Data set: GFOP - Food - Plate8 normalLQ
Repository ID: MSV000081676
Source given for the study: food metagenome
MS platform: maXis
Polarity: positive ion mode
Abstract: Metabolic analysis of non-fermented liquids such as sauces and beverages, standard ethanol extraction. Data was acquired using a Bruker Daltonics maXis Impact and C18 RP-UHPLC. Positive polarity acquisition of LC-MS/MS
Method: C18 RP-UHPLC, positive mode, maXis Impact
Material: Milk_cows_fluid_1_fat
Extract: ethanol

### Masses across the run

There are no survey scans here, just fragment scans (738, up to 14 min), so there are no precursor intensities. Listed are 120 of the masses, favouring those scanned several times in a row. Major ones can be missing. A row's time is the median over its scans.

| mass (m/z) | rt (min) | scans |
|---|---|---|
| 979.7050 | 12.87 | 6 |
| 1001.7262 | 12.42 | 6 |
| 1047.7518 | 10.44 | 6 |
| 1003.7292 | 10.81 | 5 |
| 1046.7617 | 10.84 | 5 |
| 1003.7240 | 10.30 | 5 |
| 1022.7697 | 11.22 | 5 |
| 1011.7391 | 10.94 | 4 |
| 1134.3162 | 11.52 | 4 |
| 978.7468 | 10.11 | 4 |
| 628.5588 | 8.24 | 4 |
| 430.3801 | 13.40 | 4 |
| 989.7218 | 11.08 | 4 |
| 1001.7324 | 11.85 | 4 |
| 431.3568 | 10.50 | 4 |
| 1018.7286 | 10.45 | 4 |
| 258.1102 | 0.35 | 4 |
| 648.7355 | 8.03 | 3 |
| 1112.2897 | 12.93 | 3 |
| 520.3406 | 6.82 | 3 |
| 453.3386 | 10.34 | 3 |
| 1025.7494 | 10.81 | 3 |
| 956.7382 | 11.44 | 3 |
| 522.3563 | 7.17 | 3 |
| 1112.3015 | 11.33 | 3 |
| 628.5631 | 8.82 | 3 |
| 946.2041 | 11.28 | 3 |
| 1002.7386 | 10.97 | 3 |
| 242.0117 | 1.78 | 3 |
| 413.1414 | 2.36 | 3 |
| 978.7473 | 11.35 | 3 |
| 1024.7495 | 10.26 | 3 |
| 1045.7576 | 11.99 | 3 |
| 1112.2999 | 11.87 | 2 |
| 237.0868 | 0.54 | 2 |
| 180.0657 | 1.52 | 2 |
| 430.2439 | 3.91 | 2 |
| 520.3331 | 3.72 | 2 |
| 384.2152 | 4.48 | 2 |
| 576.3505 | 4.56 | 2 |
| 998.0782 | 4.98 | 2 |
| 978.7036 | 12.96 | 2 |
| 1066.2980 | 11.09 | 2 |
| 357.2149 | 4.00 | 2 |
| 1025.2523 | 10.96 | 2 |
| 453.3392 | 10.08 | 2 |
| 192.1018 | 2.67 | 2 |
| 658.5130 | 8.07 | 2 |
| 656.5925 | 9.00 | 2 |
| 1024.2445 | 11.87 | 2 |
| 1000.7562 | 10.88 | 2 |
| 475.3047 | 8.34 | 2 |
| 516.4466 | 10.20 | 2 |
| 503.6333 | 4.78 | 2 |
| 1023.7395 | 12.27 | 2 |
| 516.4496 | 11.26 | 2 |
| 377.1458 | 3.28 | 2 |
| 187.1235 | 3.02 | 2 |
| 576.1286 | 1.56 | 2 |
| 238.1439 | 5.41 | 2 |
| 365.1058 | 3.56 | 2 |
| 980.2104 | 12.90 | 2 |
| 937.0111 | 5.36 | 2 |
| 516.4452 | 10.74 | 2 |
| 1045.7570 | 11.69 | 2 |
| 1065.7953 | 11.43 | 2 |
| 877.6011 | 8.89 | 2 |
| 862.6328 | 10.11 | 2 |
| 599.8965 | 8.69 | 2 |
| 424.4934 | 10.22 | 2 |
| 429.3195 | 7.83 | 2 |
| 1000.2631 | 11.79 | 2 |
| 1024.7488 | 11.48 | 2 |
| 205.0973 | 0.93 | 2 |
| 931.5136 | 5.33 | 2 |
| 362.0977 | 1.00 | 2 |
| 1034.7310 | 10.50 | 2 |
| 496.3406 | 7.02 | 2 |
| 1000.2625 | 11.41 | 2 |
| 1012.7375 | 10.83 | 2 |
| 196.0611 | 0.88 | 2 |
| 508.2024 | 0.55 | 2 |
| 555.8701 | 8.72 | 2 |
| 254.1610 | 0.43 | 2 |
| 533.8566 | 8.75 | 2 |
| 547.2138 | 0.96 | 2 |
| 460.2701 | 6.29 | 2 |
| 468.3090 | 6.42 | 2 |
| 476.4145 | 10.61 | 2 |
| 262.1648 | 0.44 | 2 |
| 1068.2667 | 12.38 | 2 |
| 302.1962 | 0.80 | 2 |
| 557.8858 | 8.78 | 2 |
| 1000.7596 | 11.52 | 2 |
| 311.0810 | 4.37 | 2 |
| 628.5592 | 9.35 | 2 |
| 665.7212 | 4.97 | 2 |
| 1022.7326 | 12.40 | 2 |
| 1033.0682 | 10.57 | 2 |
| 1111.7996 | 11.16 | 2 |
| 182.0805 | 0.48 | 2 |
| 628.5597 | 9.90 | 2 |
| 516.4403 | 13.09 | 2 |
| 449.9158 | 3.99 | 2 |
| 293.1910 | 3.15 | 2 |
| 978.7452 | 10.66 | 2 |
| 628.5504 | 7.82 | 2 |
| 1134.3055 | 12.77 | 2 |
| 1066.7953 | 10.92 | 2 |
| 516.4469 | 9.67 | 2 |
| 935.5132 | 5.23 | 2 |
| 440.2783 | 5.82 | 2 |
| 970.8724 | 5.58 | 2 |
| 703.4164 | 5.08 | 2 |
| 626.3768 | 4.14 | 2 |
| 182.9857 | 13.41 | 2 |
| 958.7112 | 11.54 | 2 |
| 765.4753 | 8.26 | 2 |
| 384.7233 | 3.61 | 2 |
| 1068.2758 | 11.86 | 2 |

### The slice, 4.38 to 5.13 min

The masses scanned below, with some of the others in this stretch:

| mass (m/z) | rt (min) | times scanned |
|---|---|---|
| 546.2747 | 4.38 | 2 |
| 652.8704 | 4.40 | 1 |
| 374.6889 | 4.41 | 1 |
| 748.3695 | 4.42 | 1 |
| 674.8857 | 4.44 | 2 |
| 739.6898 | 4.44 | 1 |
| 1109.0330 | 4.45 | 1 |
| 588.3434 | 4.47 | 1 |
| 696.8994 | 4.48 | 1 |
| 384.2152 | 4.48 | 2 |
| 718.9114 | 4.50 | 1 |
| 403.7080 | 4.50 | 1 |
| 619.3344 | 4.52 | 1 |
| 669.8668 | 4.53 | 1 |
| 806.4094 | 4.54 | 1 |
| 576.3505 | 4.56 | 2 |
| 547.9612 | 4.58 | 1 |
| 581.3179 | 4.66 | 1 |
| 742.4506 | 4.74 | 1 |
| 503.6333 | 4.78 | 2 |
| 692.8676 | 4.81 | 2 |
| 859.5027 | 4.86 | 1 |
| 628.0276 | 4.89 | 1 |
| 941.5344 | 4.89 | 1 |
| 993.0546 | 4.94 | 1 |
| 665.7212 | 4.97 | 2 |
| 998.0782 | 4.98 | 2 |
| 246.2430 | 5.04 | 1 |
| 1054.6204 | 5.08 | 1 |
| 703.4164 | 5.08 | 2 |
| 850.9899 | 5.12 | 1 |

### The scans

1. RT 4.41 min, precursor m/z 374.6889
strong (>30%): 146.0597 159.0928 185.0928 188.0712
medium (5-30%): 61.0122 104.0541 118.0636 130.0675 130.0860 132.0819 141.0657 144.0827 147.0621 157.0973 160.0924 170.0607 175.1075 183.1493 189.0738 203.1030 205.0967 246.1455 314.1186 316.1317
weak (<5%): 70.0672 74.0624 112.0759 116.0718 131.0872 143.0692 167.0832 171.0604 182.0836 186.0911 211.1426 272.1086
Low-mass fragments fit 141.0657 C6H9N2O2+, 132.0819 C9H10N+. No confident formula. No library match.

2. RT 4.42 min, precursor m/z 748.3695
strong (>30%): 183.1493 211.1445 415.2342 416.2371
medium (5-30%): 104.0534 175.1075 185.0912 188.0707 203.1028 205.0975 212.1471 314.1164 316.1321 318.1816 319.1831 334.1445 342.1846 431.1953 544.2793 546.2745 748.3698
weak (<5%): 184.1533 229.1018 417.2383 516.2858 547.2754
Tentatively CSCCC(NC(=O)C(NC(=O)C(N)C(C)O)C(C)O)C(=O)N1CCCC1C(=O)NC(CC(C)C)C(=O)NC(Cc1c[nH]c2ccccc12)C(=O)O or a related isomer (C35H53N7O9S, [M+H]+). Class: Carboxylic acids and derivatives.
Peak formulas, by exact mass:
  104.0534 C4H10NS+
  175.1075 C7H15N2O3+
  183.1493 C10H19N2O+
  185.0912 C6H11N5O2+•
  188.0707 C11H10NO2+
  203.1028 C8H15N2O4+
  205.0975 C11H13N2O2+
  211.1445 C11H19N2O2+
  318.1816 C17H24N3O3+
  748.3698 C35H54N7O9S+ (precursor)

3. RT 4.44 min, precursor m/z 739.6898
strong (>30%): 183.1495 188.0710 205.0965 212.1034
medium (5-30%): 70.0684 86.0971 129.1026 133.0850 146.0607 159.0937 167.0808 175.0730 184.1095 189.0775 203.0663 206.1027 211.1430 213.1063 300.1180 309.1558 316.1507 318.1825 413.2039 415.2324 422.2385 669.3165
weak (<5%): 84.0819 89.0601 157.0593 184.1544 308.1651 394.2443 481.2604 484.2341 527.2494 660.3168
Low-mass fragments fit 129.1026 C6H13N2O+, 86.0971 C5H12N+. No confident formula. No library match.

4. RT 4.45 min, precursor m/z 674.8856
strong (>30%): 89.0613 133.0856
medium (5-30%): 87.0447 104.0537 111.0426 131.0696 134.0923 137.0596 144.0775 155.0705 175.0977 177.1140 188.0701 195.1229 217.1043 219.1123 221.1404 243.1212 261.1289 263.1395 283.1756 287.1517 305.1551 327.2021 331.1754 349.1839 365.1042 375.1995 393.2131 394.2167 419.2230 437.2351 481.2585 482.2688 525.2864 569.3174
Low-mass fragments fit 87.0447 C4H7O2+. No confident formula. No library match.

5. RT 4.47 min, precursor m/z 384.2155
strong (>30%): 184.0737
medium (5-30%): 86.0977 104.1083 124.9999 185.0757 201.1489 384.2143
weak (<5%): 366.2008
A weak lead: LPC 8:0, C16H34NO7P, [M+H]+.
Peak formulas, by exact mass:
  86.0977 C5H12N+
  124.9999 C2H6O4P+
  184.0737 C5H15NO4P+
  201.1489 C11H21O3+
  384.2143 C16H35NO7P+ (precursor)

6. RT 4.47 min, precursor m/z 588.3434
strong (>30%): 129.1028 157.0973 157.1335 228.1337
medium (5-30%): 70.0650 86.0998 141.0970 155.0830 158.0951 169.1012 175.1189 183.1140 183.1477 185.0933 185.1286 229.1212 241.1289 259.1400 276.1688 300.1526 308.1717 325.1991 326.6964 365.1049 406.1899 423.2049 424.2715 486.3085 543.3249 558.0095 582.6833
Mass differences fit CH3NO to 543.3249. Low-mass fragments fit 169.1012 C13H13+, 129.1028 C6H13N2O+, 70.0650 C4H8N+. No confident formula. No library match.

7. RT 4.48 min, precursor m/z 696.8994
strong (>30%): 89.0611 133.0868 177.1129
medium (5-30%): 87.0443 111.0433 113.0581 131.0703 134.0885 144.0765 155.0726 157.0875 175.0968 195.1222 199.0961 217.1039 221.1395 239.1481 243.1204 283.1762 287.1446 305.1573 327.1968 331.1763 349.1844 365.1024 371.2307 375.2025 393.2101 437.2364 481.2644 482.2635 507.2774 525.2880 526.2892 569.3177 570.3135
Low-mass fragments fit 144.0765 C5H10N3O2+, 87.0443 C4H7O2+. No confident formula. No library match.

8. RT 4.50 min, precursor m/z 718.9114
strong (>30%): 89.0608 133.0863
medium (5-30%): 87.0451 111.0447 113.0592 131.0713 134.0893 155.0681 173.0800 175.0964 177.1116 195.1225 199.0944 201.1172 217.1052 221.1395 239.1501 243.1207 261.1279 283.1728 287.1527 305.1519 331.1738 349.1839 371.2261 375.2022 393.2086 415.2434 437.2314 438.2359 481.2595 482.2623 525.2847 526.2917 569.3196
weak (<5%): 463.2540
Low-mass fragments fit 131.0713 C6H11O3+, 111.0447 C6H7O2+. No confident formula. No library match.

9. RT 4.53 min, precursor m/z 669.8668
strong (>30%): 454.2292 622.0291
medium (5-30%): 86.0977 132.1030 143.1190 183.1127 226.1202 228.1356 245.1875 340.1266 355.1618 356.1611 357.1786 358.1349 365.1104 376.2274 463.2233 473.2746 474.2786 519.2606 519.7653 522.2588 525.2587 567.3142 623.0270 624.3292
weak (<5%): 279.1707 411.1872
Low-mass fragments fit 143.1190 C7H15N2O+, 132.1030 C6H14NO2+. No confident formula. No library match.

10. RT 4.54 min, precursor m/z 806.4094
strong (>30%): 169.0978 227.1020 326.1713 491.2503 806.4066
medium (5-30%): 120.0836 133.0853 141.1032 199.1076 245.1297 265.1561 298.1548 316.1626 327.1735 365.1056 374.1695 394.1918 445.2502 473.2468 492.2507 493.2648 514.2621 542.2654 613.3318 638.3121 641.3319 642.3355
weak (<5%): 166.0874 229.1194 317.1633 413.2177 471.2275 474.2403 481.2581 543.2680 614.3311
Likely CC(N)C(=O)N1CCCC1C(=O)NC(Cc1ccccc1)C(=O)N1CCCC1C(=O)NC(CCC(=O)O)C(=O)NC(C(=O)NC(Cc1ccccc1)C(=O)O)C(C)C or a close isomer (C41H55N7O10, [M+H]+). Class: Carboxylic acids and derivatives.
Peak formulas, by exact mass:
  141.1032 C7H13N2O+
  166.0874 C9H12NO2+
  169.0978 C8H13N2O2+
  199.1076 C9H15N2O3+
  227.1020 C8H13N5O3+•
  245.1297 C14H17N2O2+
  265.1561 C14H21N2O3+
  326.1713 C15H24N3O5+
  474.2403 C28H32N3O4+
  491.2503 C24H35N4O7+
  542.2654 C32H36N3O5+
  806.4066 C41H56N7O10+ (precursor)

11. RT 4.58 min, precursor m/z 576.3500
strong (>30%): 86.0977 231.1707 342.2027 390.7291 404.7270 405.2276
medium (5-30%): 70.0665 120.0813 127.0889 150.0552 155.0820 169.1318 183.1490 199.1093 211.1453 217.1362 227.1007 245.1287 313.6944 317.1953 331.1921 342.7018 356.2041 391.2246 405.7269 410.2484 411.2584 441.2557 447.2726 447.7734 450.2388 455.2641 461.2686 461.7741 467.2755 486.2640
Tentative composition C28H46N7O6+. The call may need more than this one scan.
Peak formulas, by exact mass:
  120.0813 C8H10N+
  150.0552 C8H8NO2+
  155.0820 C7H11N2O2+
  183.1490 C10H19N2O+
  199.1093 C9H15N2O3+
  211.1453 C11H19N2O2+
  231.1707 C11H23N2O3+
  245.1287 C14H17N2O2+
  331.1921 C20H27O4+
  342.2027 C16H28N3O5+
  356.2041 C14H26N7O4+
  391.2246 C21H31N2O5+
  410.2484 C27H30N4+•
  447.2726 C22H35N6O4+
  450.2388 C26H32N3O4+
  455.2641 C20H35N6O6+
  461.2686 C26H33N6O2+

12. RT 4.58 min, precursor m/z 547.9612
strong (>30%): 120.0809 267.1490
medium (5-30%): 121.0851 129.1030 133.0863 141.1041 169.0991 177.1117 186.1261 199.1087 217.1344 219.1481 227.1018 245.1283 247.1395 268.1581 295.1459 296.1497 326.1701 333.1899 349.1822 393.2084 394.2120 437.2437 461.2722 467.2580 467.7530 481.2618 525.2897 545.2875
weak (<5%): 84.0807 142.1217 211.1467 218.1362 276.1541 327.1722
Low-mass fragments fit 129.1030 C6H13N2O+, 120.0809 C8H10N+. Often a marker: 120.0809 (phenylalanine immonium); isomers are possible. No confident formula. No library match.

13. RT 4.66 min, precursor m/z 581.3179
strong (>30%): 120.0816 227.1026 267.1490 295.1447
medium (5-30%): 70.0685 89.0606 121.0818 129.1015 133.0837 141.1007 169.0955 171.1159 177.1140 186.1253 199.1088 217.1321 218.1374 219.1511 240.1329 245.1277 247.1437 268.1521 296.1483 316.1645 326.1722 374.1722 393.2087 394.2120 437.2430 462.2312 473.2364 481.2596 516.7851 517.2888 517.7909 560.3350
Low-mass fragments fit 120.0816 C8H10N+, 89.0606 C4H9O2+. Often a marker: 120.0816 (phenylalanine immonium), 89.0606 (polyethylene glycol unit); isomers are possible. No confident formula. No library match.

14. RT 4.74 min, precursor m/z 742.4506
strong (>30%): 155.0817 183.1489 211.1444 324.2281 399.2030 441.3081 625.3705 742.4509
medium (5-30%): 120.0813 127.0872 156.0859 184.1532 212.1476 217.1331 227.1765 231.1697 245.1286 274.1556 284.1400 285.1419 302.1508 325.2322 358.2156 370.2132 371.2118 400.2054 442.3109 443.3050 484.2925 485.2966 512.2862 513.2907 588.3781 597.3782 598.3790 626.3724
Tentatively CCC(C)C(NC(=O)C(NC(=O)C1CCCN1C(=O)C(Cc1ccccc1)NC(=O)C1CCCN1C(=O)CN)C(C)CC)C(=O)NC(C(=O)O)C(C)C or a related isomer (C38H59N7O8, [M+H]+). Class: Polypeptides.
Chance of each structure for C38H59N7O8 [M+H]+:
  42% CCC(C)C(NC(=O)C(NC(=O)C1CCCN1C(=O)C(Cc1ccccc1)NC(=O)C1CCCN1C(=O)CN)C(C)CC)C(=O)NC(C(=O)O)C(C)C
  12% CCC(C)C(NC(=O)C1CCCN1C(=O)C(Cc1ccccc1)NC(=O)C1CCCN1C(=O)CN)C(=O)NC(CC(C)C)C(=O)NC(C(=O)O)C(C)C
  46% other
Peak formulas, by exact mass:
  120.0813 C8H10N+
  127.0872 C6H11N2O+
  155.0817 C7H11N2O2+
  183.1489 C10H19N2O+
  211.1444 C11H19N2O2+
  227.1765 C12H23N2O2+
  245.1286 C14H17N2O2+
  274.1556 C15H20N3O2+
  284.1400 C16H18N3O2+
  302.1508 C16H20N3O3+
  324.2281 C17H30N3O3+
  370.2132 C21H28N3O3+
  371.2118 C25H27N2O+
  441.3081 C22H41N4O5+
  588.3781 C31H50N5O6+
  625.3705 C33H49N6O6+
  742.4509 C38H60N7O8+ (precursor)

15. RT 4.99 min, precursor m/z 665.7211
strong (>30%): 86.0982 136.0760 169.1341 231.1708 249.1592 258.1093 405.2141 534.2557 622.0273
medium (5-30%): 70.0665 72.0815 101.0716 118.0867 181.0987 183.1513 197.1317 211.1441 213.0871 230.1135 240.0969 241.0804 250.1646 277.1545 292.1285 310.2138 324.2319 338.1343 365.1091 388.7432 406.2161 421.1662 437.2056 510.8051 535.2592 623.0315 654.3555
Low-mass fragments fit 169.1341 C9H17N2O+, 136.0760 C8H10NO+, 118.0867 C5H12NO2+, 101.0716 C4H9N2O+, 72.0815 C4H10N+. Often a marker: 136.0760 (tyrosine immonium); isomers are possible. No confident formula. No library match.

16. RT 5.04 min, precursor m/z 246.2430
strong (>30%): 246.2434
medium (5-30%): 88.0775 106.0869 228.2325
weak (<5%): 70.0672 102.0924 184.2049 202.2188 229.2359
Ion formula C14H32NO2+; adduct and structure open. This scan alone may not settle the call.
Peak formulas, by exact mass:
  228.2325 C14H30NO+ loss of H2O
  246.2434 C14H32NO2+ (precursor)

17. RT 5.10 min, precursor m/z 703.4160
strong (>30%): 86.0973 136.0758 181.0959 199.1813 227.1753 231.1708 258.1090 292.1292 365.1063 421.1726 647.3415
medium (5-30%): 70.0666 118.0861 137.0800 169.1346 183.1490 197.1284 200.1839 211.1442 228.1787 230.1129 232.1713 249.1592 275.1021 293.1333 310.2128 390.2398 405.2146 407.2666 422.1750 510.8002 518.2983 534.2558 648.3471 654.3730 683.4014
Low-mass fragments fit 169.1346 C9H17N2O+, 118.0861 C5H12NO2+, 86.0973 C5H12N+. Often a marker: 86.0973 (leucine or isoleucine immonium); isomers are possible. No confident formula. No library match.

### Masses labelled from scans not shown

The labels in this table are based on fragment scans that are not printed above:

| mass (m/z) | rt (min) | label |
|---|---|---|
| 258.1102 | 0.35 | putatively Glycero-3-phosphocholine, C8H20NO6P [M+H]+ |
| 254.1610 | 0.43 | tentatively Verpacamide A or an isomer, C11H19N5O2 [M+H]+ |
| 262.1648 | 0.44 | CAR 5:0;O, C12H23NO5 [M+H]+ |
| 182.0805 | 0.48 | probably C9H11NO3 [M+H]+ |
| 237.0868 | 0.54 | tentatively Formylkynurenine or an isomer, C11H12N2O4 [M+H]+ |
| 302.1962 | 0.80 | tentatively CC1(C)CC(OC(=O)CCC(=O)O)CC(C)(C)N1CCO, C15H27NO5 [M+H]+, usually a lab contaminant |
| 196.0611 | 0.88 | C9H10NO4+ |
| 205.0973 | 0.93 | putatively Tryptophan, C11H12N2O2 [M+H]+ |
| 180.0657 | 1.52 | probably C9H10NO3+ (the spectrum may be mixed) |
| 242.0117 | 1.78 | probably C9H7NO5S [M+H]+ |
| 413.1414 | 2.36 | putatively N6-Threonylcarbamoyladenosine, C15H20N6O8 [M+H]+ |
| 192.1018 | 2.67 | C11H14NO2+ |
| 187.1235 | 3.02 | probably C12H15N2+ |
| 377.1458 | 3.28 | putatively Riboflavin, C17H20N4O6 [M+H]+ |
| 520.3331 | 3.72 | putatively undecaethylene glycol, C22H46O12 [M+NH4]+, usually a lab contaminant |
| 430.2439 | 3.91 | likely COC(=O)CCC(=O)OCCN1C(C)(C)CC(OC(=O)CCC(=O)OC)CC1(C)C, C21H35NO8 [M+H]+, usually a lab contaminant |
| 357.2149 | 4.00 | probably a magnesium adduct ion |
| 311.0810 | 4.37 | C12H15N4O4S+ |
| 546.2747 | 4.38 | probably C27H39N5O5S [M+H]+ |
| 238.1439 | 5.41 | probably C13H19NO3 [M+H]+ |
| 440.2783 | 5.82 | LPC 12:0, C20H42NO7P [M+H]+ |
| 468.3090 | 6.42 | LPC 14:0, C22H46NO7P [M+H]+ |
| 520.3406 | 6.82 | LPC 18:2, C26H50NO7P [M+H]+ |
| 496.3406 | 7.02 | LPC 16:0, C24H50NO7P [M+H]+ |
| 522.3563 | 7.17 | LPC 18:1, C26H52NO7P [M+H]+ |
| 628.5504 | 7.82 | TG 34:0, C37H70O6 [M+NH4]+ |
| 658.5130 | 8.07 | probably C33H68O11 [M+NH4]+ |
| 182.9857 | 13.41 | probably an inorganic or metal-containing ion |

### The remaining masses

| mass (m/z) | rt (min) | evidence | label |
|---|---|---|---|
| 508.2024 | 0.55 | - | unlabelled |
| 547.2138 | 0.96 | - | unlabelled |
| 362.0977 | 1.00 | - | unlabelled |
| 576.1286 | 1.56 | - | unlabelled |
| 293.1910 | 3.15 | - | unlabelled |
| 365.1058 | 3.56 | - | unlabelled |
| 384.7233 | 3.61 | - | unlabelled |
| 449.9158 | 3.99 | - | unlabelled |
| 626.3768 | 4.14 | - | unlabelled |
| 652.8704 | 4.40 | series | probably a PEG-type polymer or detergent, one of a series with steps of C2H4O |
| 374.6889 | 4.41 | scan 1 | unlabelled |
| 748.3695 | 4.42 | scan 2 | tentatively CSCCC(NC(=O)C(NC(=O)C(N)C(C)O)C(C)O)C(=O)N1CCCC1C(=O)NC(CC(C)C)C(=O)NC(Cc1c[nH]c2ccccc12)C(=O)O or an isomer, C35H53N7O9S [M+H]+ |
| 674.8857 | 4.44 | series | probably a PEG-type polymer or detergent, one of a series with steps of C2H4O |
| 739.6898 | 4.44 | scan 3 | unlabelled |
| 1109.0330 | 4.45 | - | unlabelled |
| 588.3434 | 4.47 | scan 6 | unlabelled |
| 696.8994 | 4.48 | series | probably a PEG-type polymer or detergent, one of a series with steps of C2H4O |
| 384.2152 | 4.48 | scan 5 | tentatively LPC 8:0, C16H34NO7P [M+H]+ |
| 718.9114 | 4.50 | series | probably a PEG-type polymer or detergent, one of a series with steps of C2H4O |
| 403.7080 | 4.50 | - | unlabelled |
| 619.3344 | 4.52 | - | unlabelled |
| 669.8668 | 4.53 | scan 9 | unlabelled |
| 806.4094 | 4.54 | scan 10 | likely CC(N)C(=O)N1CCCC1C(=O)NC(Cc1ccccc1)C(=O)N1CCCC1C(=O)NC(CCC(=O)O)C(=O)NC(C(=O)NC(Cc1ccccc1)C(=O)O)C(C)C or an isomer, C41H55N7O10 [M+H]+ |
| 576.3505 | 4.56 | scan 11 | tentatively C28H46N7O6+ |
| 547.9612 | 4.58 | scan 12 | unlabelled |
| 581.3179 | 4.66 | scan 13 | unlabelled |
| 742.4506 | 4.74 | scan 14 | tentatively CCC(C)C(NC(=O)C(NC(=O)C1CCCN1C(=O)C(Cc1ccccc1)NC(=O)C1CCCN1C(=O)CN)C(C)CC)C(=O)NC(C(=O)O)C(C)C or an isomer, C38H59N7O8 [M+H]+ |
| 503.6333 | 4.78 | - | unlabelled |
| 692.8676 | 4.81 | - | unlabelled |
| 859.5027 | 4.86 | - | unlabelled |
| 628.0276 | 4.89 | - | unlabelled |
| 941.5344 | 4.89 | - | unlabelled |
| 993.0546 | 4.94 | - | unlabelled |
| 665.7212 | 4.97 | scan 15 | unlabelled |
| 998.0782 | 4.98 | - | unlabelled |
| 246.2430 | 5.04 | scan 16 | probably C14H32NO2+ |
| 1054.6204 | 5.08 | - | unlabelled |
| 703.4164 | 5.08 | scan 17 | unlabelled |
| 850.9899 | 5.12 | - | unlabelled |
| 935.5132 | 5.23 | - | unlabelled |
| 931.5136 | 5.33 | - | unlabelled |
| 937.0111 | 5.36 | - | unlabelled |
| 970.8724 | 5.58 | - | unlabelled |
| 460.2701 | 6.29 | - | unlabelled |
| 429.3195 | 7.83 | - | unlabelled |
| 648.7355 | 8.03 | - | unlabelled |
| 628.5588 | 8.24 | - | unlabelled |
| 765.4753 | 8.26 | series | probably a PEG-type polymer or detergent, one of a series with steps of C2H4O |
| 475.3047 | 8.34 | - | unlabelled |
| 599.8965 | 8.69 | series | probably a PEG-type polymer or detergent, one of a series with steps of C2H4O |
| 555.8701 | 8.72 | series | probably a PEG-type polymer or detergent, one of a series with steps of C2H4O |
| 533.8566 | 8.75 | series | probably a PEG-type polymer or detergent, one of a series with steps of C2H4O |
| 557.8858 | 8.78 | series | probably a PEG-type polymer or detergent, one of a series with steps of C2H4O |
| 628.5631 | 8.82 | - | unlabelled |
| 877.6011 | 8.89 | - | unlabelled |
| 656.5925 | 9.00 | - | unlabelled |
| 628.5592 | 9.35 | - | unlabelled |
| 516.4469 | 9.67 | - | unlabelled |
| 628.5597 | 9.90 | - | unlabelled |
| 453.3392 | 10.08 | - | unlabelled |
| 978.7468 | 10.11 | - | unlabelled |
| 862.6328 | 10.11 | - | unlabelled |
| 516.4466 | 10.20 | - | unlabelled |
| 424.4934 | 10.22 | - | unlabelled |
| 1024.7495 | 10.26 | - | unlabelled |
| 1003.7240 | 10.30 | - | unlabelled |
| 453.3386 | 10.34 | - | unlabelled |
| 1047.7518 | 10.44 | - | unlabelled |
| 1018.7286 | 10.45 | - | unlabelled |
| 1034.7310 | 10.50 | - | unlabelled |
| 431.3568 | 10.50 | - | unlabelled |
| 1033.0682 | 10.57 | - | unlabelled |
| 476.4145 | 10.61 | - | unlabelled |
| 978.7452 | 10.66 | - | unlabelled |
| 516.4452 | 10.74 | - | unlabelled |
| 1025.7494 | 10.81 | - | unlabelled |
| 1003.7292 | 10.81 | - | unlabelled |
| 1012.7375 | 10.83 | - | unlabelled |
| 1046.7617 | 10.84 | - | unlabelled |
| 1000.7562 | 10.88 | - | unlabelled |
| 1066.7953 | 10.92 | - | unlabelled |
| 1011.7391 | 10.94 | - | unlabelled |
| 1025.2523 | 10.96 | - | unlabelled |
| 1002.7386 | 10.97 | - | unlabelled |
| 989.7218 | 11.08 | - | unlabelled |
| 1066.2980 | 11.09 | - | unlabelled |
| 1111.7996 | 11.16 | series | probably a PEG-type polymer or detergent, one of a series with steps of C2H4O |
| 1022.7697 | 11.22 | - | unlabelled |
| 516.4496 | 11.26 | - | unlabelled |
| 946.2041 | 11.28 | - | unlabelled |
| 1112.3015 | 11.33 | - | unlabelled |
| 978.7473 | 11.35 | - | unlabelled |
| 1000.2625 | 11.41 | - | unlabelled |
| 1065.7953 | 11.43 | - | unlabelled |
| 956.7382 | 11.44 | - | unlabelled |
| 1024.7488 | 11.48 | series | probably a PEG-type polymer or detergent, one of a series with steps of C2H4O |
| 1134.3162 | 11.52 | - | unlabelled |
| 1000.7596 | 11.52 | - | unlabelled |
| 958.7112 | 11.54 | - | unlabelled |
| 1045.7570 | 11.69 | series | probably a PEG-type polymer or detergent, one of a series with steps of C2H4O |
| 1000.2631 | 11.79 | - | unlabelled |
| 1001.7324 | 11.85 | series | probably a PEG-type polymer or detergent, one of a series with steps of C2H4O |
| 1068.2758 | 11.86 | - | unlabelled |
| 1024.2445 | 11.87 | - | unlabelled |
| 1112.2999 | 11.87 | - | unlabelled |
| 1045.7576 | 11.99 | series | probably a PEG-type polymer or detergent, one of a series with steps of C2H4O |
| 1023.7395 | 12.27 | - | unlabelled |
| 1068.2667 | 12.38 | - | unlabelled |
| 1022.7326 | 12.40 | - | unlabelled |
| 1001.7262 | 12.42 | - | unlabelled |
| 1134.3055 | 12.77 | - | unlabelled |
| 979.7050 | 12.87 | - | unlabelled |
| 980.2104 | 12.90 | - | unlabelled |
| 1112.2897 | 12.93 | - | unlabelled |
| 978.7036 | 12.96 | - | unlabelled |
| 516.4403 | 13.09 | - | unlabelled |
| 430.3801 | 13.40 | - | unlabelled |